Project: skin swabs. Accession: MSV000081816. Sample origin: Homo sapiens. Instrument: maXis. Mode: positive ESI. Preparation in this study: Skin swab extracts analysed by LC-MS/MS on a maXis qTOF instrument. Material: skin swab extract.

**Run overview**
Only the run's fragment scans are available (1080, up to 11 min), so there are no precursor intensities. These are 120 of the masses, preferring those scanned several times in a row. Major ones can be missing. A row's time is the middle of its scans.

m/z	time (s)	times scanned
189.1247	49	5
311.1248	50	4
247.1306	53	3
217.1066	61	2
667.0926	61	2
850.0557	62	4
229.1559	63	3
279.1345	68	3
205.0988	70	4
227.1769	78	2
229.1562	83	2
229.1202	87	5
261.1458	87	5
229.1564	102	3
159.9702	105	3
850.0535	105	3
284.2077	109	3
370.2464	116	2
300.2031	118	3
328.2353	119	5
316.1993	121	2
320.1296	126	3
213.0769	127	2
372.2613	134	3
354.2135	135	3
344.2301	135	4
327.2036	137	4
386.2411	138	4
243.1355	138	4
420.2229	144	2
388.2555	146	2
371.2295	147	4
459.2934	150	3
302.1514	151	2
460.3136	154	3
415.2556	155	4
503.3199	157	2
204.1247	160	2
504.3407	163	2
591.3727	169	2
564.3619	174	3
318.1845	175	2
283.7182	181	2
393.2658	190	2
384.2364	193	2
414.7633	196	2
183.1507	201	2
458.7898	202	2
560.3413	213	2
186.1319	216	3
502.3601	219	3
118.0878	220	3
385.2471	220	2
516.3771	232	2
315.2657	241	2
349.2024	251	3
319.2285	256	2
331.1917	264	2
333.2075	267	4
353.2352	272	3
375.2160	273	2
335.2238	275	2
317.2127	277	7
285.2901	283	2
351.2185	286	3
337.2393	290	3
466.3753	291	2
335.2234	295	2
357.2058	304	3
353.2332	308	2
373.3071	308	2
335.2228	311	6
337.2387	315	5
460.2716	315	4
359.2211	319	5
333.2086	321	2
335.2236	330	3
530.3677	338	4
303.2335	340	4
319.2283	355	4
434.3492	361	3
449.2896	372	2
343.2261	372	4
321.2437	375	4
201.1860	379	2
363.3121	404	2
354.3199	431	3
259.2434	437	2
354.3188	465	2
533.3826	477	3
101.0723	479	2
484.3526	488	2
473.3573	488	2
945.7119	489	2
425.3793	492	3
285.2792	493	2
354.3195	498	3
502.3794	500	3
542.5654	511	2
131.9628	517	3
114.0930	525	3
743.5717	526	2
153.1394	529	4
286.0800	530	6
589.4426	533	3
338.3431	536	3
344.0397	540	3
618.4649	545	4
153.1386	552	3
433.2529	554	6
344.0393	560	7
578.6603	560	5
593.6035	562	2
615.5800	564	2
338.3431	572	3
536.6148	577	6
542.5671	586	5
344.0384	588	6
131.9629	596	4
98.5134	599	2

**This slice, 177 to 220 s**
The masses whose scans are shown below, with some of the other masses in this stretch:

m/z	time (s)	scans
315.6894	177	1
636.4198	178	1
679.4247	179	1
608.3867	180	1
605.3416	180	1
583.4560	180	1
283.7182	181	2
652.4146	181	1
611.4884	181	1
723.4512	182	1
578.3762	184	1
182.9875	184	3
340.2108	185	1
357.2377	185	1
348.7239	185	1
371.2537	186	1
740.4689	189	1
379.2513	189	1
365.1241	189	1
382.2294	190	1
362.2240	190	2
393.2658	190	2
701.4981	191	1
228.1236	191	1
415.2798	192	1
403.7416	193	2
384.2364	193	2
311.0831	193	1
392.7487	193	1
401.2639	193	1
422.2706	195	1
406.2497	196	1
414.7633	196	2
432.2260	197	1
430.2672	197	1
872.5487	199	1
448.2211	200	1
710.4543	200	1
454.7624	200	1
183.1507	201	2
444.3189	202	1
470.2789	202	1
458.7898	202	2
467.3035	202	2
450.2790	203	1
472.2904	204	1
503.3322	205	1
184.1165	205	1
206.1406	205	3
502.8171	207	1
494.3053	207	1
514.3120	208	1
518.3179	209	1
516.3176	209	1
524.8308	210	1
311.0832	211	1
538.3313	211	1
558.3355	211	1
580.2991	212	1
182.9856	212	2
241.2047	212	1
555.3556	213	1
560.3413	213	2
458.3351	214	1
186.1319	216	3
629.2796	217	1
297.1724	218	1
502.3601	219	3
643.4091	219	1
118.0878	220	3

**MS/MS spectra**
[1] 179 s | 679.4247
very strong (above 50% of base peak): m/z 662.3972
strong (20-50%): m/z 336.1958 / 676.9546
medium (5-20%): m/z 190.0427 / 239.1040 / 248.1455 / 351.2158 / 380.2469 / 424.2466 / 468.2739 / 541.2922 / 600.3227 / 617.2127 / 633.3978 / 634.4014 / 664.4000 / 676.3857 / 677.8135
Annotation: Neutral losses: NH3 to 662.3972. Formula candidates: C35H59N4O9+, score 0.32; C42H55N4O4+, score 0.11; C40H59N2O7+, score 0.10.

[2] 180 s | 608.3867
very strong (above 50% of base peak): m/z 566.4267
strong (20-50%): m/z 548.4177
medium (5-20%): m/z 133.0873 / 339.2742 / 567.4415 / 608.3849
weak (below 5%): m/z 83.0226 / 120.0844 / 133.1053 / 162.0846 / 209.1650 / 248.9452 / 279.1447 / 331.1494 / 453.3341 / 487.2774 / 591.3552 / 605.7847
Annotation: Ion formula probably C26H58NO14+. This scan alone may not settle the call. Some main peaks are unassigned, so the spectrum may be mixed.

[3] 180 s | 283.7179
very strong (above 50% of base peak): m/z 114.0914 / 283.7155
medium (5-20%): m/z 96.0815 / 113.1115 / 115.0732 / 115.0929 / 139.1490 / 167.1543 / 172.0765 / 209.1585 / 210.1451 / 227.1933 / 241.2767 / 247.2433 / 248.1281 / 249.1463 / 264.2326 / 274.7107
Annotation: Unassigned.

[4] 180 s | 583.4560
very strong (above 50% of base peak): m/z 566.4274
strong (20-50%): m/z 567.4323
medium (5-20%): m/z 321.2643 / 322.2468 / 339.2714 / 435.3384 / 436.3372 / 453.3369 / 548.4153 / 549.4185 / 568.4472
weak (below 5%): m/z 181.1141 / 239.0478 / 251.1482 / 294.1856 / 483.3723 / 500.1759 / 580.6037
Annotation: Neutral losses: NH3 to 566.4274, H2O + NH3 to 548.4153. Formula candidates: C35H59N4O3+, score 0.23.

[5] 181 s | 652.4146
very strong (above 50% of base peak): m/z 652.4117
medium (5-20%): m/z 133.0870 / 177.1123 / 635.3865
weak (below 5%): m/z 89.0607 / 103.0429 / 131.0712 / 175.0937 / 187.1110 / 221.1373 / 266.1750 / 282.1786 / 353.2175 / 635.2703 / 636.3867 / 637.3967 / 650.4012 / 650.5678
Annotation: Composition C28H62NO15+; not identified further.

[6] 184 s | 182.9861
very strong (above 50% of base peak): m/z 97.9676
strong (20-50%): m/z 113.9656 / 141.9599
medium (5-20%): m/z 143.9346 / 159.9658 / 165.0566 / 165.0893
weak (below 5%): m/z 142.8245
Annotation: Reads as inorganic or metal-containing ion.

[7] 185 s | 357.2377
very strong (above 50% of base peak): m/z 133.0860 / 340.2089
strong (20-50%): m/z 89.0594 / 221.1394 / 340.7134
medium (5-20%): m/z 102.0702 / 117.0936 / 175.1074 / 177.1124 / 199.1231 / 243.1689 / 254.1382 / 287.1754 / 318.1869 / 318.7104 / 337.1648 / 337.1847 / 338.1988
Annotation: Neutral losses: NH3 to 340.2089. Ion formula probably C18H33N2O5+.

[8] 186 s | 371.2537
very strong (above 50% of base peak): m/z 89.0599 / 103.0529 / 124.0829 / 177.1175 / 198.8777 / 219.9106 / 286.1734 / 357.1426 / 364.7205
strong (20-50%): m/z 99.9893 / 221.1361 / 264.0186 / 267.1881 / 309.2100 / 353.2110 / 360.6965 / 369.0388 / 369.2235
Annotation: By mass alone: 89.0599 C4H9O2+. Often a marker: 89.0599 (polyethylene glycol unit); isomers are possible.

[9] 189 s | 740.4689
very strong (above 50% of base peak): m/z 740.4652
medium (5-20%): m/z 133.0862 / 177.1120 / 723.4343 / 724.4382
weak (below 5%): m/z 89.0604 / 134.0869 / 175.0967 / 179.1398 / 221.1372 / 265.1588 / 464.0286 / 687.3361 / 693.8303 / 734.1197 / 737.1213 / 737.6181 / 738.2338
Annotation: Ion formula probably C32H70NO17+.

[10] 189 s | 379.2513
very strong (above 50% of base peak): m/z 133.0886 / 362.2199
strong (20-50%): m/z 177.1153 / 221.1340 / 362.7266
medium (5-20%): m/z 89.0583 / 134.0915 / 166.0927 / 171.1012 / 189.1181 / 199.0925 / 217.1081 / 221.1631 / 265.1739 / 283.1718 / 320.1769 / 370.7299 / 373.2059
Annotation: Neutral losses: C3H9N to 320.1769. By mass alone: 89.0583 C4H9O2+. Often a marker: 89.0583 (polyethylene glycol unit); isomers are possible.

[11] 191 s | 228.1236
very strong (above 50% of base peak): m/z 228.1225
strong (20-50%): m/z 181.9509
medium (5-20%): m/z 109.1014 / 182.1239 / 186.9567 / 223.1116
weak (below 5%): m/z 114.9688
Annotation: Ion formula probably C11H18NO4+. This scan alone may not settle the call.

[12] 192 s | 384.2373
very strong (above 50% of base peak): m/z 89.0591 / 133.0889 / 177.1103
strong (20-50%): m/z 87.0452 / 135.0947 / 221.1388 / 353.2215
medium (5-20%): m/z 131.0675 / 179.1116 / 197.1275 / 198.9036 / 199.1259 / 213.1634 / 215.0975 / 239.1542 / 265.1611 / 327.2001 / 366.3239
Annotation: C18H35NNaO6+; most likely C18H35NO6 as [M+Na]+. No structure assigned. Likely class: Carboxylic acids and derivatives. This ion alone may not settle the call.

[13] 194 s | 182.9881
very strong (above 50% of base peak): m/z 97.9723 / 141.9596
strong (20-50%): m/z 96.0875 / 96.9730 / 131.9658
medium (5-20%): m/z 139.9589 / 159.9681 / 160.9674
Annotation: Reads as inorganic or metal-containing ion. This scan alone may not settle the call.

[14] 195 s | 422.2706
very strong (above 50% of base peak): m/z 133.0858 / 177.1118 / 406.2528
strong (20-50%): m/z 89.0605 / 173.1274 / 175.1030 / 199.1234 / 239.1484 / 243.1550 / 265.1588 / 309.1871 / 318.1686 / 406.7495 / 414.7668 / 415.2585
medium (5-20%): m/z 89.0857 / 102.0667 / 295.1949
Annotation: By mass alone: 89.0605 C4H9O2+. Often a marker: 89.0605 (polyethylene glycol unit); isomers are possible.

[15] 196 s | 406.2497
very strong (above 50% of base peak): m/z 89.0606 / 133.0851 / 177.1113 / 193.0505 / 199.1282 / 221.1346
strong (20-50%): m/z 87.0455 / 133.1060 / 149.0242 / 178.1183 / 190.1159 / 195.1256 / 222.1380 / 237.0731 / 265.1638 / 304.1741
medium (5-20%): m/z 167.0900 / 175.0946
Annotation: By mass alone: 89.0606 C4H9O2+, 87.0455 C4H7O2+. Often a marker: 89.0606 (polyethylene glycol unit); isomers are possible.

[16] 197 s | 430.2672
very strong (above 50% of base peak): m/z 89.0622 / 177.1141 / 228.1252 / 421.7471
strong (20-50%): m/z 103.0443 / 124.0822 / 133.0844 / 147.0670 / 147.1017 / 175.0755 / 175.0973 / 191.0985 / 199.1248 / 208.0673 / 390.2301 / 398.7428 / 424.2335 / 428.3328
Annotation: Unassigned.

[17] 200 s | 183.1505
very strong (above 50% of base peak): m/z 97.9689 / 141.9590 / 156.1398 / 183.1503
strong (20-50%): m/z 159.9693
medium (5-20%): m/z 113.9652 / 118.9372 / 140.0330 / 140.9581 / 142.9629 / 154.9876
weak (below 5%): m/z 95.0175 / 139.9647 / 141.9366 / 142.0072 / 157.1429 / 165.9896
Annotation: Neutral losses: HCN to 156.1398. Ion formula probably C10H19N2O+. This scan alone may not settle the call.

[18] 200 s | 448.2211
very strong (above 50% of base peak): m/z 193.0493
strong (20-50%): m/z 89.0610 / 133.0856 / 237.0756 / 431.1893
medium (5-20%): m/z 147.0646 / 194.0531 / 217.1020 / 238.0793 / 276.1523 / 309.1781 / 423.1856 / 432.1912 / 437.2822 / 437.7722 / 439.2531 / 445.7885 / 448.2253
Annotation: Ion formula probably C20H34NO10+. This scan alone may not settle the call.
Possible structures for C20H30O10 [M+NH4]+ (probability): O=C(OCCOCCOCCO)c1ccc(C(=O)OCCOCCOCCO)cc1: 12% | O=C(OCCOCCOCCO)c1ccccc1C(=O)OCCOCCOCCO: 10% | something else: 78%

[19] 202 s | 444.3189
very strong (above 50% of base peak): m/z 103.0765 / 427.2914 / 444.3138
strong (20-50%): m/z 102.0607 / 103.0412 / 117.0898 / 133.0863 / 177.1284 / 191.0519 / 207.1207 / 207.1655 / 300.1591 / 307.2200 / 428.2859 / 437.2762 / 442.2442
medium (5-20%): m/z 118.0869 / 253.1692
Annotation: Neutral losses: NH3 to 427.2914. By mass alone: 118.0869 C5H12NO2+.

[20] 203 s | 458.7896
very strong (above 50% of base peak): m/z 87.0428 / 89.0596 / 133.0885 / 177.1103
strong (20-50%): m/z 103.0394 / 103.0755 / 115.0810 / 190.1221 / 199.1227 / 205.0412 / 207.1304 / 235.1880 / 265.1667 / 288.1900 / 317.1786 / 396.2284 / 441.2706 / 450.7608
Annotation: By mass alone: 89.0596 C4H9O2+, 87.0428 C4H7O2+. Often a marker: 89.0596 (polyethylene glycol unit); isomers are possible.

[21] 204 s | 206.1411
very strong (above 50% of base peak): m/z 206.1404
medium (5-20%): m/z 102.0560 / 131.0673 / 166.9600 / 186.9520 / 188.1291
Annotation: Neutral losses: H2O to 188.1291. Composition C9H20NO4+; not identified further. This scan alone may not settle the call.

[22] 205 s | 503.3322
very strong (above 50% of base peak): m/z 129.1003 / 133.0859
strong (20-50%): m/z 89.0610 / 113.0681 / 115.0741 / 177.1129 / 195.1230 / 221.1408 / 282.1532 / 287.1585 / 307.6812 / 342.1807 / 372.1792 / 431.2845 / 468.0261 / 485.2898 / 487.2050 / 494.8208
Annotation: By mass alone: 89.0610 C4H9O2+. Often a marker: 89.0610 (polyethylene glycol unit); isomers are possible. Formula candidates: C25H47N2O8+, score 0.10.

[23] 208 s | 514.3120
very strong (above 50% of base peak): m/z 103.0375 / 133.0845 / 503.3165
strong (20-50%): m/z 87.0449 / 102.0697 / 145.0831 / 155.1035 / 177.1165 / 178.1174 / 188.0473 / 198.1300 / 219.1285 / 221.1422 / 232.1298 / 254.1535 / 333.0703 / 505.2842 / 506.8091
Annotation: By mass alone: 103.0375 C4H7O3+, 87.0449 C4H7O2+.

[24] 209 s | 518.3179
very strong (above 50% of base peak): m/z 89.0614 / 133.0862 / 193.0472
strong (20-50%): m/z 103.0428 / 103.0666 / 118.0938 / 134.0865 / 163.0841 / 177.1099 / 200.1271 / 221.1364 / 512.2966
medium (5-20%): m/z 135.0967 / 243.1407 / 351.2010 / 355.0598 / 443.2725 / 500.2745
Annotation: Ion formula probably C22H48NO12+. This spectrum alone may not be enough to confirm it.

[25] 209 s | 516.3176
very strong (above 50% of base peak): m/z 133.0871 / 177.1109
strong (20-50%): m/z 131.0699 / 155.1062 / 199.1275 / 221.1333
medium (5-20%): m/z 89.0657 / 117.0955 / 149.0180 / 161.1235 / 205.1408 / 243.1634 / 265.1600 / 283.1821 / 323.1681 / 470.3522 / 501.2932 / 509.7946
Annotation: Unknown.

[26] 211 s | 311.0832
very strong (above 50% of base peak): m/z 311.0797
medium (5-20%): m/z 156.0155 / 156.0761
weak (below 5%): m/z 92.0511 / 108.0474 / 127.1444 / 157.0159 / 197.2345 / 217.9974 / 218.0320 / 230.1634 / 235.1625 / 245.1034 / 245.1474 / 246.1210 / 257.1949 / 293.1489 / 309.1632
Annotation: [M+H]+ of C12H14N4O4S; best candidate, uncertain: Sulfadimethoxine, COc1cc(NS(=O)(=O)c2ccc(N)cc2)nc(OC)n1.
Possible structures for C12H14N4O4S [M+H]+ (probability): Sulfadimethoxine, COc1cc(NS(=O)(=O)c2ccc(N)cc2)nc(OC)n1: 57% | Sulfadoxine, COc1ncnc(NS(=O)(=O)c2ccc(N)cc2)c1OC: 4% | sulphamoprine, COc1cc(OC)nc(NS(=O)(=O)c2ccc(N)cc2)n1: 3% | something else: 36%

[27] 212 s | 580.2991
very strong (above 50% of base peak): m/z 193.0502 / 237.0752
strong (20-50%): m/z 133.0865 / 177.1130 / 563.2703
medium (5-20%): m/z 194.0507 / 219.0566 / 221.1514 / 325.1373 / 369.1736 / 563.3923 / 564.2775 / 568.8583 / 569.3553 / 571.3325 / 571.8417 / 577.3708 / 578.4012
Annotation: Neutral losses: NH3 to 563.2703. C26H46NO13+; most likely C26H42O13 as [M+NH4]+. No structure assigned. This scan alone may not settle the call.
Possible structures for C26H42O13 [M+NH4]+ (probability): O=C(O)c1ccccc1C(=O)OCCOCCOCCOCCOCCOCCOCCOCCOCCO (in silico): 9% | O=C(OCCOCCOCCOCCO)c1ccccc1C(=O)OCCOCCOCCOCCOCCO (in silico): 3% | something else: 88%

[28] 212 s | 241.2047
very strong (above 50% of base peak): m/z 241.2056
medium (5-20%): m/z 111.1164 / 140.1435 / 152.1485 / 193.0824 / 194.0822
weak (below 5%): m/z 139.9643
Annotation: By mass alone: 140.1435 C9H18N+.

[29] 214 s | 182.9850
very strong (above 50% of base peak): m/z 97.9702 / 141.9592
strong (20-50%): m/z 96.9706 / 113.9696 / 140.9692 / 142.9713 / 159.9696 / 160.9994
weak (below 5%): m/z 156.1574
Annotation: Probably not a sample metabolite as such: iron adduct ion, FeC5H7N2O2+.

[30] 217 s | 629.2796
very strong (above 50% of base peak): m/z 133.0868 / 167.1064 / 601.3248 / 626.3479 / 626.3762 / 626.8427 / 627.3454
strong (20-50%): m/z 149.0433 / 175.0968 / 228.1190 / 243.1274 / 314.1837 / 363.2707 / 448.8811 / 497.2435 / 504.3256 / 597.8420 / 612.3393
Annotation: Composition C28H46NaO14+; not identified further. This ion alone may not settle the call. Some main peaks are unassigned, so the spectrum may be mixed.

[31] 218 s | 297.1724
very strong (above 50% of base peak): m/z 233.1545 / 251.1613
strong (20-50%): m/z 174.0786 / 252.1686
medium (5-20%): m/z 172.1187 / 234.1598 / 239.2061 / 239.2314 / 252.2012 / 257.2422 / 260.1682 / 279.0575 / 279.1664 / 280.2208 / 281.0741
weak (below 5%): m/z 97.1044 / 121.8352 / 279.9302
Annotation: Neutral losses: CH2O2 + H2O to 233.1545. Ion formula probably C16H25O5+. This scan alone may not settle the call.

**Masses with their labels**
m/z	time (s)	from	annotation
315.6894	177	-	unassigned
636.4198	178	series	likely a PEG-type polymer or detergent, in a series 44.026 Da apart in neutral mass
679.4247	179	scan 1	unassigned
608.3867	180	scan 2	tentatively C26H58NO14+ (the spectrum may be mixed)
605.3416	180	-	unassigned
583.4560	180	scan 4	unassigned
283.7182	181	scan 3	unassigned
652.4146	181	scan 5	C28H62NO15+
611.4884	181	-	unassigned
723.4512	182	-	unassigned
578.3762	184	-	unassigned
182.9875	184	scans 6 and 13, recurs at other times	probably an inorganic or metal-containing ion (perhaps background, or a peak's tail)
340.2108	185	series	likely a PEG-type polymer or detergent, in a series 44.026 Da apart in neutral mass
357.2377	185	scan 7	tentatively C18H33N2O5+
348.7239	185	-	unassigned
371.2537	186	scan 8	unassigned
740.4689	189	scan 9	tentatively C32H70NO17+
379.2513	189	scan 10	unassigned
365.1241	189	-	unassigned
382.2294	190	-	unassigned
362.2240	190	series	likely a PEG-type polymer or detergent, in a series 44.026 Da apart in neutral mass
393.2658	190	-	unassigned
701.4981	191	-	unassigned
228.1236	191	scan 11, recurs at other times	tentatively C11H18NO4+ (perhaps background, or a peak's tail)
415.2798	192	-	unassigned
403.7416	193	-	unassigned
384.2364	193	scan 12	probably C18H35NO6 [M+Na]+, in a PEG-type series, so probably a contaminant
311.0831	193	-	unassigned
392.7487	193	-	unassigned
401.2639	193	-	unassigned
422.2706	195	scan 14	unassigned
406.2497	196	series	likely a PEG-type polymer or detergent, in a series 44.026 Da apart in neutral mass
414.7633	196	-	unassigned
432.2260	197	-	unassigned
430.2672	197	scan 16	unassigned
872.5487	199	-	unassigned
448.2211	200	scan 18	tentatively C20H34NO10+
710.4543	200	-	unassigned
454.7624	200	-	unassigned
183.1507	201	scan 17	tentatively C10H19N2O+
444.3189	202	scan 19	unassigned
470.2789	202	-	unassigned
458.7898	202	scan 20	unassigned
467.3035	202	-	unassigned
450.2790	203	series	likely a PEG-type polymer or detergent, in a series 44.026 Da apart in neutral mass
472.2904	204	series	likely a PEG-type polymer or detergent, in a series 44.026 Da apart in neutral mass
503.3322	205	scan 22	unassigned
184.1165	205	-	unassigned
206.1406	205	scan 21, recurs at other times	probably C9H20NO4+ (perhaps background, or a peak's tail)
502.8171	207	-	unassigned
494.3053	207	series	likely a PEG-type polymer or detergent, in a series 44.026 Da apart in neutral mass
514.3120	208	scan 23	unassigned
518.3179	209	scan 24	tentatively C22H48NO12+
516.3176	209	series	likely a PEG-type polymer or detergent, in a series 44.026 Da apart in neutral mass
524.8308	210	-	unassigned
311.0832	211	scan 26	tentatively Sulfadimethoxine, C12H14N4O4S [M+H]+, often an added standard
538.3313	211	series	likely a PEG-type polymer or detergent, in a series 44.026 Da apart in neutral mass
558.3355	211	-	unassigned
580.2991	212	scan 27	probably C26H42O13 [M+NH4]+
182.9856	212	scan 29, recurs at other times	probably an iron adduct ion (perhaps background, or a peak's tail)
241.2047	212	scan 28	unassigned
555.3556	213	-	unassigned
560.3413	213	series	likely a PEG-type polymer or detergent, in a series 44.026 Da apart in neutral mass
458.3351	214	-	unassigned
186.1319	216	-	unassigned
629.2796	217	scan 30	probably C28H46NaO14+ (the spectrum may be mixed)
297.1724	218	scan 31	tentatively C16H25O5+
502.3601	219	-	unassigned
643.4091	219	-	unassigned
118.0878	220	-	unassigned